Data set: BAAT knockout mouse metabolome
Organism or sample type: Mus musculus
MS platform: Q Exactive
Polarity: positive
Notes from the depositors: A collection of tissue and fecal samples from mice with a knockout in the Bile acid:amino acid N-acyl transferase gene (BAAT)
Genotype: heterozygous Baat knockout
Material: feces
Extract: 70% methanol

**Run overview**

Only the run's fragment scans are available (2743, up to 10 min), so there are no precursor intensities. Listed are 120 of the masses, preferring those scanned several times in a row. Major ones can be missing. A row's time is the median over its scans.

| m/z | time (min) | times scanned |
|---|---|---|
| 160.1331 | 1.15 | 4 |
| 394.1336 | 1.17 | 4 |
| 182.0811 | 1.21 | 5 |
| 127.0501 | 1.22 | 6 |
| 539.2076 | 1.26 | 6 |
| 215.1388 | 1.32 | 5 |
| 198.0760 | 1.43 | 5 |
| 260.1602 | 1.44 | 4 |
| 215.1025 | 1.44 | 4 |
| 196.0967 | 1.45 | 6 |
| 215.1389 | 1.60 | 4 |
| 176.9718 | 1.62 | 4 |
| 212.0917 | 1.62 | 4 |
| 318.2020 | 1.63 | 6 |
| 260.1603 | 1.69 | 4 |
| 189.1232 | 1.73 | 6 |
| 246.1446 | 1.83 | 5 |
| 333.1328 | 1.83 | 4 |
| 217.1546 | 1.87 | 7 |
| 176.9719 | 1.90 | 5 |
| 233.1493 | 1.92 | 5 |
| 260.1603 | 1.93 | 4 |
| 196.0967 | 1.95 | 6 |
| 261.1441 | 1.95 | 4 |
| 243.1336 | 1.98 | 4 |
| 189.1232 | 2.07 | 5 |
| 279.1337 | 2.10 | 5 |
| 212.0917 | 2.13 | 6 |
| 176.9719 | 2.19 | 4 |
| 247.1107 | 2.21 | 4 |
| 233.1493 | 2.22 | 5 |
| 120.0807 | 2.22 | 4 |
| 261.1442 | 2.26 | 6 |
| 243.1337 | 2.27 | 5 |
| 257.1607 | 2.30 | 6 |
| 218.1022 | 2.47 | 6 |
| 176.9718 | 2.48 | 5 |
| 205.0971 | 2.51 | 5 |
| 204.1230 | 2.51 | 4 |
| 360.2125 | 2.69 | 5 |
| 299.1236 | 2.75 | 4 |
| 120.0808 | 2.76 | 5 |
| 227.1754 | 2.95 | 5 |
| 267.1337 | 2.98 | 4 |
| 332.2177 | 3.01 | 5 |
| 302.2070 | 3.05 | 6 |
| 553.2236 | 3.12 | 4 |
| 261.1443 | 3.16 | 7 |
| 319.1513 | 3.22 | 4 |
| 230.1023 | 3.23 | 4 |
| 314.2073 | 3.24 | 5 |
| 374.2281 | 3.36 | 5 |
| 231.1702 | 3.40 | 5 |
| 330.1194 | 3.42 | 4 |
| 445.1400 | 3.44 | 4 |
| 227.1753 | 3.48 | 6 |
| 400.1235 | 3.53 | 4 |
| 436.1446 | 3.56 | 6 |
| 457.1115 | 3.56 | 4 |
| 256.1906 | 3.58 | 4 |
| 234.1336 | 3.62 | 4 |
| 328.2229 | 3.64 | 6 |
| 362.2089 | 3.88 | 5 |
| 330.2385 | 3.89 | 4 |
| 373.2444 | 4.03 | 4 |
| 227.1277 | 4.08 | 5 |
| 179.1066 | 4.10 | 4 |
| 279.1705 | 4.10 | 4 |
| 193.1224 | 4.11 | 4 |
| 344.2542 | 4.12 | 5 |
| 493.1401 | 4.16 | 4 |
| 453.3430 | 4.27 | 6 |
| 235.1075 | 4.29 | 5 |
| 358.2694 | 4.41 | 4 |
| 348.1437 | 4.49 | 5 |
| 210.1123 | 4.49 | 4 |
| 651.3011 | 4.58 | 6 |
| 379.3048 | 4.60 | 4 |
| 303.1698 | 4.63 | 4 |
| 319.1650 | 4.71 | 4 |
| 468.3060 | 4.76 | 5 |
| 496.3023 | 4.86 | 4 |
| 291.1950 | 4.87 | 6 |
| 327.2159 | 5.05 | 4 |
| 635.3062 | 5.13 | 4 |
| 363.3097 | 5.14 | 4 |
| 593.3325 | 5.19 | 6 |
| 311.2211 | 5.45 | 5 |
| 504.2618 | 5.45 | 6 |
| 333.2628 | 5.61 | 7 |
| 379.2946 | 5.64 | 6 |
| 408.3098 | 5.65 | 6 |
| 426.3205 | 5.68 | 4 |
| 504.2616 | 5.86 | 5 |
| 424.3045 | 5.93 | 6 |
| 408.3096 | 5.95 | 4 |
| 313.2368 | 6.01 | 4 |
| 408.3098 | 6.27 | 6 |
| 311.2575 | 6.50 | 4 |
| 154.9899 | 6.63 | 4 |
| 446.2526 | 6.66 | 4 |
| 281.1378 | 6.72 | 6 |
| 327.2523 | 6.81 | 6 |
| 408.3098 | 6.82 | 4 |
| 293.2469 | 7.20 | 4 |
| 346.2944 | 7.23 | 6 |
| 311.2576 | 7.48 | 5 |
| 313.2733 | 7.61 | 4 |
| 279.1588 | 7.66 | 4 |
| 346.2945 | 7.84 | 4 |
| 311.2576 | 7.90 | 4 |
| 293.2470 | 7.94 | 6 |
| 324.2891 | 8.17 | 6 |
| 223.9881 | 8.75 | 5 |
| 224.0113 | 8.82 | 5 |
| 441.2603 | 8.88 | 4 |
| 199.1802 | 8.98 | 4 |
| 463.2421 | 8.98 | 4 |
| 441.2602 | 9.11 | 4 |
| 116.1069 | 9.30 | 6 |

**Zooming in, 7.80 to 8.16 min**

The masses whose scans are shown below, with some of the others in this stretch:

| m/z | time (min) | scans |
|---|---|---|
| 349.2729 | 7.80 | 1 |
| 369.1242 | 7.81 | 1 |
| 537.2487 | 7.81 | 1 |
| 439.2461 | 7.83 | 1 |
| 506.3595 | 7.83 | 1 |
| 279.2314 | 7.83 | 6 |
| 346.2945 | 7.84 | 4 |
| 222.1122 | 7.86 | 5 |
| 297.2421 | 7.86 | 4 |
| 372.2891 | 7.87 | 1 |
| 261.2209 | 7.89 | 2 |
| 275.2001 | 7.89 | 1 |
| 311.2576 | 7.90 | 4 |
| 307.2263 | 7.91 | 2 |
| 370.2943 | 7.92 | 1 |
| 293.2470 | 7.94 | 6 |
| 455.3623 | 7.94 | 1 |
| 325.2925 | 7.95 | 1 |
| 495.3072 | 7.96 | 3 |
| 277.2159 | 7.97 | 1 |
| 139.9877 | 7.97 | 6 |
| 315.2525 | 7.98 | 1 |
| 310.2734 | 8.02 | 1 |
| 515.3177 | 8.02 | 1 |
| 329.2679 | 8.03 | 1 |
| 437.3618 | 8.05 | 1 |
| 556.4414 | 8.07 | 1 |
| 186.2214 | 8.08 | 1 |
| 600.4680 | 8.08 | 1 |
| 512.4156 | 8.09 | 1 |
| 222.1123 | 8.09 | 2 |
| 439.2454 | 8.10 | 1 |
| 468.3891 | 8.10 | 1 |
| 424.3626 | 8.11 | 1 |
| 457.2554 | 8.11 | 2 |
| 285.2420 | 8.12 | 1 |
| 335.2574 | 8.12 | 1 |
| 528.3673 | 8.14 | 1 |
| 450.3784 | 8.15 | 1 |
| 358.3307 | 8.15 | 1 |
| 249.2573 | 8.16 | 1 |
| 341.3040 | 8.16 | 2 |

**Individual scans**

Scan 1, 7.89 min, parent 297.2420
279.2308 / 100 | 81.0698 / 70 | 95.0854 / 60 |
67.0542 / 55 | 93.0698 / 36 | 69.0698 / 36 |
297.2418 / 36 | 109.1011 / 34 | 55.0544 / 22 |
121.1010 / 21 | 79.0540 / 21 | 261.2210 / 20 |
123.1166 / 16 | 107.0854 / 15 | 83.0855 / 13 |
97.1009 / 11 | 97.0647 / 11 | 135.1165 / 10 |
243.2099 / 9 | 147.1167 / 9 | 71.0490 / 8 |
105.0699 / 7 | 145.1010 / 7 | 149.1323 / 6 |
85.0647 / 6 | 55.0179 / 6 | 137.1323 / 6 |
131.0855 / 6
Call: Peaks explained: 279.2308 C18H31O2+, 95.0854 C7H11+, 93.0698 C7H9+, 81.0698 C6H9+, 69.0698 C5H9+, 67.0542 C5H7+. The ion is C18H33O3+. (p = 1.00)

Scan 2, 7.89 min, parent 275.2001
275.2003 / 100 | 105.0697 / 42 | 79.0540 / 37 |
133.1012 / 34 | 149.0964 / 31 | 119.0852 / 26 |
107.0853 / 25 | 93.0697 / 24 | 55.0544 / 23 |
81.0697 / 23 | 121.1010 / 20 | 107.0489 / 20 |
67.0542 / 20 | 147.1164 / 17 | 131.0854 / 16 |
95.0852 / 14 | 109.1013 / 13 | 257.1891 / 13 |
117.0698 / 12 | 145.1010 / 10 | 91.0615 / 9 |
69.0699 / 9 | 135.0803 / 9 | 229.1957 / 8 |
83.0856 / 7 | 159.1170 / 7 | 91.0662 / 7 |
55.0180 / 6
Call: Peaks explained: 105.0697 C8H9+, 79.0540 C6H7+. The ion is C18H27O2+. May be an in-source fragment. (p = 1.00)

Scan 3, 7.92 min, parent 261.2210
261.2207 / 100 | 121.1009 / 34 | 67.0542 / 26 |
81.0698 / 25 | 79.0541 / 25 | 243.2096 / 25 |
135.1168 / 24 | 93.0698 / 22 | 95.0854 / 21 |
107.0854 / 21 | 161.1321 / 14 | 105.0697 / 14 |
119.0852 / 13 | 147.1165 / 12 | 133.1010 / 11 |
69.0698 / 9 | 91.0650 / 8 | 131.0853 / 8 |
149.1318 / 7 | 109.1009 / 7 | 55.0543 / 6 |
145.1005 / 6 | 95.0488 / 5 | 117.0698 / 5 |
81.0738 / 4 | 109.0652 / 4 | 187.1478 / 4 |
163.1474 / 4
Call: The ion is C18H29O+. (p = 1.00)

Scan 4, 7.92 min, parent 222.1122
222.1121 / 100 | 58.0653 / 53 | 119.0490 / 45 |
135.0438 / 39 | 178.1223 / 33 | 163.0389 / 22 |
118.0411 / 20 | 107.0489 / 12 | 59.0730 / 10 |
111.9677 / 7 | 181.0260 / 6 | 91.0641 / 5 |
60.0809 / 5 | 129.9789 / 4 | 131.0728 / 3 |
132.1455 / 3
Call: Peaks explained: 135.0438 C8H7O2+, 119.0490 C8H7O+, 58.0653 C3H8N+. The ion is C12H16NO3+. (p = 1.00)

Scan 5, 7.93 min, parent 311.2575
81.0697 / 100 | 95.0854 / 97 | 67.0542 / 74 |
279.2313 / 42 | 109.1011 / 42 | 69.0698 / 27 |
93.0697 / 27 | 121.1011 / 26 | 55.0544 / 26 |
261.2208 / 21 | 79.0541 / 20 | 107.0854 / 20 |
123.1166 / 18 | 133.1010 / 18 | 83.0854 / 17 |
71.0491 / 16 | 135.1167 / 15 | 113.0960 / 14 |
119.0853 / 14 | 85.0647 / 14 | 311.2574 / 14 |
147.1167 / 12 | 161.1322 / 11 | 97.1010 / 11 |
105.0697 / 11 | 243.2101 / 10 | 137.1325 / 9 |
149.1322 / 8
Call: The ion is C19H35O3+. (p = 1.00) Likely class: Fatty Acyls.

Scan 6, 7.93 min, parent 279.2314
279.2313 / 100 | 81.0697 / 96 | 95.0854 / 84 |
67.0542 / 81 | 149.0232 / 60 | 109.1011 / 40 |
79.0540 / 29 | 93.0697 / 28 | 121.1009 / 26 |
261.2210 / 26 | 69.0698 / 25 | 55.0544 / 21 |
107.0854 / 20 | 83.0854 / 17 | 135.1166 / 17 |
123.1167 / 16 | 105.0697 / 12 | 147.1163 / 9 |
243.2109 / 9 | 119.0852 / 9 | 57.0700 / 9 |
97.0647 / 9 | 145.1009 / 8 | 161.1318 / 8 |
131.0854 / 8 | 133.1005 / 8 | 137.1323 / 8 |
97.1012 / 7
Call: Fragment formulas: 95.0854 C7H11+, 81.0697 C6H9+, 67.0542 C5H7+. The ion is C18H31O2+. May be an in-source fragment. (p = 1.00)

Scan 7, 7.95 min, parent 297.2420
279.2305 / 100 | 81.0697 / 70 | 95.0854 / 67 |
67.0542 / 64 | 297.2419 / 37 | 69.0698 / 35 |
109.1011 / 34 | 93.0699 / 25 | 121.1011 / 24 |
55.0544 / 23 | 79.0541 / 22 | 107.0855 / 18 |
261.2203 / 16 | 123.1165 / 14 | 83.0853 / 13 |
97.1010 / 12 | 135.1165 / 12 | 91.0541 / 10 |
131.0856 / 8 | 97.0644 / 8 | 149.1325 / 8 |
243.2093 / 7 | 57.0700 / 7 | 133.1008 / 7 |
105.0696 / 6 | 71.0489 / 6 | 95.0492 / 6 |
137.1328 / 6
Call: Fragments: 279.2305 C18H31O2+, 95.0854 C7H11+, 81.0697 C6H9+. The ion is C18H33O3+. (p = 1.00)

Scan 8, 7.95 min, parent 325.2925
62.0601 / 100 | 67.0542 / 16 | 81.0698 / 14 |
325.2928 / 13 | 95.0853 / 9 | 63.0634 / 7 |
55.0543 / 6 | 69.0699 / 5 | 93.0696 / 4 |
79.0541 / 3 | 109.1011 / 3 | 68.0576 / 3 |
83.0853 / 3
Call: Tentatively the lipid Cer 20:1;O2 (C20H39NO3, [M+H-H2O]+). The selected precursor is its M+1 isotope peak. (p = 0.56)

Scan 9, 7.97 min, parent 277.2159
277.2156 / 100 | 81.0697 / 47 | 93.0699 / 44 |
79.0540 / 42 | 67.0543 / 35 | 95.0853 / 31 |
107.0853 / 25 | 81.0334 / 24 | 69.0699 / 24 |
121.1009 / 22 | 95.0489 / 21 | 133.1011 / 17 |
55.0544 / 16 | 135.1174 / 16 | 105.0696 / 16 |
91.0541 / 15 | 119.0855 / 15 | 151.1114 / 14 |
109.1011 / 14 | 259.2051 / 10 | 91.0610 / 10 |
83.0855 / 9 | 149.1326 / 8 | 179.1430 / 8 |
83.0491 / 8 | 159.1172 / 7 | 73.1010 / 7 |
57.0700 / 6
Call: The ion is C18H29O2+. (p = 1.00)

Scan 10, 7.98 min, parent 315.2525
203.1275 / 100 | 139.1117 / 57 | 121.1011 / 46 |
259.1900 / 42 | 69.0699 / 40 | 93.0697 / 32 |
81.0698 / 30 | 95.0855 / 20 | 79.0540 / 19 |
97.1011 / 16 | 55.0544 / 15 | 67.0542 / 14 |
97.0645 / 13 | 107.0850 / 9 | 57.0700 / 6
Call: Fragments: 259.1900 C14H27O4+, 203.1275 C10H19O4+, 139.1117 C9H15O+, 121.1011 C9H13+. C18H34O4, seen as [M+H]+. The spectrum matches Dibutyl sebacate, CCCCOC(=O)CCCCCCCCC(=O)OCCCC (MSI level 2).

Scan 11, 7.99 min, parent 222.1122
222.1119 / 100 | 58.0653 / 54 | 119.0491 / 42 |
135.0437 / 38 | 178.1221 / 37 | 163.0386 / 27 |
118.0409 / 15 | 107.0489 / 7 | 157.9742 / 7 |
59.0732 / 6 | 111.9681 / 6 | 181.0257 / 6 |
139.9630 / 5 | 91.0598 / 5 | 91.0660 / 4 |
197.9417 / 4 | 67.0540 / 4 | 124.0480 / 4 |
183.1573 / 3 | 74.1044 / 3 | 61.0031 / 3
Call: Fragment formulas: 178.1221 C11H16NO+, 163.0386 C9H7O3+, 135.0437 C8H7O2+, 119.0491 C8H7O+, 107.0489 C7H7O+, 58.0653 C3H8N+. The ion is C12H16NO3+. (p = 1.00)

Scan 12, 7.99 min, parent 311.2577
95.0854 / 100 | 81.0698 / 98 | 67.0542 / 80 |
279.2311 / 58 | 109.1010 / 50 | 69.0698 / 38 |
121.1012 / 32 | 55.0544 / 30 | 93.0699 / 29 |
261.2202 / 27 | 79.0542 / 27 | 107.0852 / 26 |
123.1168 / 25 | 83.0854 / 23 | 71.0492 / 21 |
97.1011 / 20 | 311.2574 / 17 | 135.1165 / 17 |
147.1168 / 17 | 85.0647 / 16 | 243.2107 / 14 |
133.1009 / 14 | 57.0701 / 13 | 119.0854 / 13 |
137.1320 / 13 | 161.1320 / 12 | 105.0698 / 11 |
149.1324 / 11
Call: Assigned ions: 95.0854 C7H11+, 81.0698 C6H9+. The ion is C19H35O3+. (p = 1.00) Likely class: Fatty Acyls.

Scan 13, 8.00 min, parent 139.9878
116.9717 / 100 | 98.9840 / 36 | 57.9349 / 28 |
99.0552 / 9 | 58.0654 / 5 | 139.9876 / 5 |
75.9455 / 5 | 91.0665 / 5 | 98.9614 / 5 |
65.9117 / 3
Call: Reads as inorganic or metal-containing ion. (p = 0.80)

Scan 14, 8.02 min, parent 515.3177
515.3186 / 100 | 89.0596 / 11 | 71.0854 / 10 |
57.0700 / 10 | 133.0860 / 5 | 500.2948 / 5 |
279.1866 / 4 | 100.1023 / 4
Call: C25H48NaO9+; most likely C25H48O9 as [M+Na]+. No structure assigned. Another ion of the same compound would help confirm this. (p = 0.81)

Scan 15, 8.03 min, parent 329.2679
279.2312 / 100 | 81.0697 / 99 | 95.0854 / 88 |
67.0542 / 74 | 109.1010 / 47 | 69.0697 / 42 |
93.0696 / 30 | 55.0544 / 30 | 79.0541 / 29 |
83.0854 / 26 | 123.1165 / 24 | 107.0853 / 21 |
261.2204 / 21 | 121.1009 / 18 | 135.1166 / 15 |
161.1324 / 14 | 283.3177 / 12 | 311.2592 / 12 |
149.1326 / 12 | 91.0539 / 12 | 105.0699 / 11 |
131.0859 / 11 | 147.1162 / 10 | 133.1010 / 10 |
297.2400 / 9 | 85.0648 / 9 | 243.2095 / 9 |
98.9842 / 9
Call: C19H37O4+; most likely C19H36O4 as [M+H]+. No structure assigned. (p = 0.86)

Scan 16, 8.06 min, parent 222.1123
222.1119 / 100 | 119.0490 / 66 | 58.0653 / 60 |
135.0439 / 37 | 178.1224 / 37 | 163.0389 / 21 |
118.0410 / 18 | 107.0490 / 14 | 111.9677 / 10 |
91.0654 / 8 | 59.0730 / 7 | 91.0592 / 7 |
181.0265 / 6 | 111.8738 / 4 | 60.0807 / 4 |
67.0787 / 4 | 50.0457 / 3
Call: Fragment formulas: 135.0439 C8H7O2+, 119.0490 C8H7O+, 58.0653 C3H8N+. The ion is C12H16NO3+. (p = 1.00)

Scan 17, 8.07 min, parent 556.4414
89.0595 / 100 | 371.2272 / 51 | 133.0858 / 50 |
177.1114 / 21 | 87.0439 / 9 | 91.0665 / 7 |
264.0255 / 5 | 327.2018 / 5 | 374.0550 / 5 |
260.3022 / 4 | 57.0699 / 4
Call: Fragments: 371.2272 C16H35O9+, 327.2018 C14H31O8+, 177.1114 C8H17O4+, 133.0858 C6H13O3+, 89.0595 C4H9O2+, 87.0439 C4H7O2+. [M+NH4]+ of C28H58O9; probably Octaethylene glycol monododecyl ether, CCCCCCCCCCCCOCCOCCOCCOCCOCCOCCOCCOCCO or a near isomer. (p = 0.74)

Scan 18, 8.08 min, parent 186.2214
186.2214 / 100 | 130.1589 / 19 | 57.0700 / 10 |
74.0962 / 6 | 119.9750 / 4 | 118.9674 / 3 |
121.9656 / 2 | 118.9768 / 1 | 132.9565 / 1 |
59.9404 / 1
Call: Assigned product ions: 130.1589 C8H20N+, 74.0962 C4H12N+, 57.0700 C4H9+. The ion is C12H28N+. (p = 1.00)

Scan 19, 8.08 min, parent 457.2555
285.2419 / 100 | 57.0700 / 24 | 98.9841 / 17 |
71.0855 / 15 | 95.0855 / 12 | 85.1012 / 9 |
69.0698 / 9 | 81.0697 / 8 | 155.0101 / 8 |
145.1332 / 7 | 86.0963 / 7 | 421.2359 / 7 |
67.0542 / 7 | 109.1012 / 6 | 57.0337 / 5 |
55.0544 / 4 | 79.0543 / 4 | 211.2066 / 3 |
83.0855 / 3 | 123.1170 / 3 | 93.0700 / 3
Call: Tentatively the lipid LPG 14:0 (C20H41O9P, [M+H]+). (p = 0.67)

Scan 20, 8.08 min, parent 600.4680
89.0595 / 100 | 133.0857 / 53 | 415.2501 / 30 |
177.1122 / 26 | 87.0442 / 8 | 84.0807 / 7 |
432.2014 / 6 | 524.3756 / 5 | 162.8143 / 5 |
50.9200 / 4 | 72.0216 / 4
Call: [M+NH4]+ of C30H62O10; probably Polidocanol, CCCCCCCCCCCCOCCOCCOCCOCCOCCOCCOCCOCCOCCO or a near isomer. (p = 0.84) Likely class: Organooxygen compounds.

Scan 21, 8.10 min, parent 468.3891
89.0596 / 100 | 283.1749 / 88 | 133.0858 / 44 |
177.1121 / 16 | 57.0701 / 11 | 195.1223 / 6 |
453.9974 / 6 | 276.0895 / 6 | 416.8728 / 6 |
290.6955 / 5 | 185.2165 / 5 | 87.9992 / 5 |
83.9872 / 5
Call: Peaks explained: 283.1749 C12H27O7+, 195.1223 C8H19O5+, 57.0701 C4H9+. C24H54NO7+; most likely C24H50O7 as [M+NH4]+. No structure assigned. (p = 0.88). Likely class: Organooxygen compounds.
Candidates for C24H50O7 [M+NH4]+, with the chance of each:
- Hexaethylene glycol monododecyl ether, CCCCCCCCCCCCOCCOCCOCCOCCOCCOCCO 0.15
- CCCCCCCCCCC(C)OCCOCCOCCOCCOCCOCCO (in silico) 0.05
- CCCCCCCC(CCCC)OCCOCCOCCOCCOCCOCCO 0.04
- not listed 0.76

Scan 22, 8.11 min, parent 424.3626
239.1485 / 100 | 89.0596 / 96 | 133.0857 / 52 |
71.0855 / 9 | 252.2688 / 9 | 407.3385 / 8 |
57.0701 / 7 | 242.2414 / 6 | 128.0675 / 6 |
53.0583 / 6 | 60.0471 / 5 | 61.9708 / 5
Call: [M+NH4]+ of C22H46O6; probably Laureth-5, CCCCCCCCCCCCOCCOCCOCCOCCOCCO or a near isomer. (p = 0.75).
Candidates for C22H46O6 [M+NH4]+, with the chance of each:
- Laureth-5, CCCCCCCCCCCCOCCOCCOCCOCCOCCO 0.47
- CCCCCCCCCCC(C)OCCOCCOCCOCCOCCO 0.17
- CCCCCCCCCC(CC)OCCOCCOCCOCCOCCO 0.09
- CCCCCCCC(CCCC)OCCOCCOCCOCCOCCO 0.04
- not listed 0.23

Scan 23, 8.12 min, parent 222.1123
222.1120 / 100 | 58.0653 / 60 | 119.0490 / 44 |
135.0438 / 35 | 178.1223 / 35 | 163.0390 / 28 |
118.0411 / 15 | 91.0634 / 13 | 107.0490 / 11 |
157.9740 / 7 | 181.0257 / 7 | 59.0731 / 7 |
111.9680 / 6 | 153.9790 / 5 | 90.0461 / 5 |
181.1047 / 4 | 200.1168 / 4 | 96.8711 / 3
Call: Assigned product ions: 178.1223 C11H16NO+, 163.0390 C9H7O3+, 135.0438 C8H7O2+, 119.0490 C8H7O+, 107.0490 C7H7O+, 58.0653 C3H8N+. The ion is C12H16NO3+. (p = 1.00)

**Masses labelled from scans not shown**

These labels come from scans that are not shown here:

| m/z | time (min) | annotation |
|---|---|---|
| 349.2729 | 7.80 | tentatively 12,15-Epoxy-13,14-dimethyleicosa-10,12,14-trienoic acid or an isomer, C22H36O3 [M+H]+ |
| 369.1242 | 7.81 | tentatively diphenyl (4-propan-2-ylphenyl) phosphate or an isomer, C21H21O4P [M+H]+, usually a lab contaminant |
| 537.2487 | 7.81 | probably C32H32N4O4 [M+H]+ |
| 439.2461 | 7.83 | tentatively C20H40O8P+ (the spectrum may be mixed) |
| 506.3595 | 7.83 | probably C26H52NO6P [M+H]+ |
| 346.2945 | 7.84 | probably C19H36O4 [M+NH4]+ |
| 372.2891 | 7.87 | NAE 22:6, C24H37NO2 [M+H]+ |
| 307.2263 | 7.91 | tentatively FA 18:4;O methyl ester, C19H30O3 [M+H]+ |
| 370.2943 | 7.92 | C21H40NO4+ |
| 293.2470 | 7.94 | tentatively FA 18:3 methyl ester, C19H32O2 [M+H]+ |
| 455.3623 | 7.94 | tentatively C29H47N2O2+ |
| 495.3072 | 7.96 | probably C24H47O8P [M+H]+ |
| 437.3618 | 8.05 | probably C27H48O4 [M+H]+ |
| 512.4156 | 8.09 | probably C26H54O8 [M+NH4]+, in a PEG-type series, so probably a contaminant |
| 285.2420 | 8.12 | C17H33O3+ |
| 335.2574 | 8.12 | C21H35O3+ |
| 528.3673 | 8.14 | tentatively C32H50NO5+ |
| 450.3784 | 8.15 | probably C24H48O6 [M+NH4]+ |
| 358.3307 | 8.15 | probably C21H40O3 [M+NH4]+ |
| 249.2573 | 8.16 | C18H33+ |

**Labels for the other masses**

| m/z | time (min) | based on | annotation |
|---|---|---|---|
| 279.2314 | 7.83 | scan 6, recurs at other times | C18H31O2+ (perhaps background, or a peak's tail) |
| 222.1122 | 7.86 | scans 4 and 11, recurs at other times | C12H16NO3+ (perhaps background, or a peak's tail) |
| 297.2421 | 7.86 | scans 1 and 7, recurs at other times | C18H33O3+ (perhaps background, or a peak's tail) |
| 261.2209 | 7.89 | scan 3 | C18H29O+ |
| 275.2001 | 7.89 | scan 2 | C18H27O2+ |
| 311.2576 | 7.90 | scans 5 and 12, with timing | probably [M+H-H2O]+ of the molecule that gives 346.2945 (C19H36O4) |
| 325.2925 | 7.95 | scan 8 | perhaps an isotope peak of C20H38NO2+ |
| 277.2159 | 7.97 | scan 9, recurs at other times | C18H29O2+ (perhaps background, or a peak's tail) |
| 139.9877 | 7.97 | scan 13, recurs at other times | probably an inorganic or metal-containing ion (perhaps background, or a peak's tail) |
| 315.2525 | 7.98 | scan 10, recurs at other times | putatively Dibutyl sebacate, C18H34O4 [M+H]+, usually a lab contaminant (perhaps background, or a peak's tail) |
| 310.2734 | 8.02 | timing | probably [M+NH4]+ of the molecule that gives 293.2470 (tentatively FA 18:3 methyl ester) |
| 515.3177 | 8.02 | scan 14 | probably C25H48O9 [M+Na]+ |
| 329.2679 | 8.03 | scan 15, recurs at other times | probably C19H36O4 [M+H]+ (perhaps background, or a peak's tail) |
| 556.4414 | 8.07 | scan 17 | likely Octaethylene glycol monododecyl ether or an isomer, C28H58O9 [M+NH4]+, usually a lab contaminant |
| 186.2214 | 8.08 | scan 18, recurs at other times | C12H28N+ (perhaps background, or a peak's tail) |
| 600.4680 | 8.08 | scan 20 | likely Polidocanol or an isomer, C30H62O10 [M+NH4]+, usually a lab contaminant |
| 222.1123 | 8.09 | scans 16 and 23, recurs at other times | C12H16NO3+ (perhaps background, or a peak's tail) |
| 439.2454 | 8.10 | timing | probably [M+H-H2O]+ of the molecule that gives 457.2554 (tentatively LPG 14:0) |
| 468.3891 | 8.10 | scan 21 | probably C24H50O7 [M+NH4]+, in a PEG-type series, so probably a contaminant |
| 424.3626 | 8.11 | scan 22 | likely Laureth-5 or an isomer, C22H46O6 [M+NH4]+, usually a lab contaminant |
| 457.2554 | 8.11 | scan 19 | tentatively LPG 14:0, C20H41O9P [M+H]+ |
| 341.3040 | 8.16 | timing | probably [M+H]+ of the molecule that gives 358.3307 (C21H40O3) |

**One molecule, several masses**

- At 7.84 min, 2 masses probably come from one molecule, C19H36O4: 346.2945 [M+NH4]+ and 311.2576 [M+H-H2O]+.
- At 7.94 min, 2 masses probably come from one molecule, tentatively FA 18:3 methyl ester (C19H32O2): 293.2470 [M+H]+ and 310.2734 [M+NH4]+.
- At 8.11 min, 2 masses probably come from one molecule, tentatively LPG 14:0 (C20H41O9P): 457.2554 [M+H]+ and 439.2454 [M+H-H2O]+.
- At 8.15 min, 2 masses probably come from one molecule, C21H40O3: 358.3307 [M+NH4]+ and 341.3040 [M+H]+.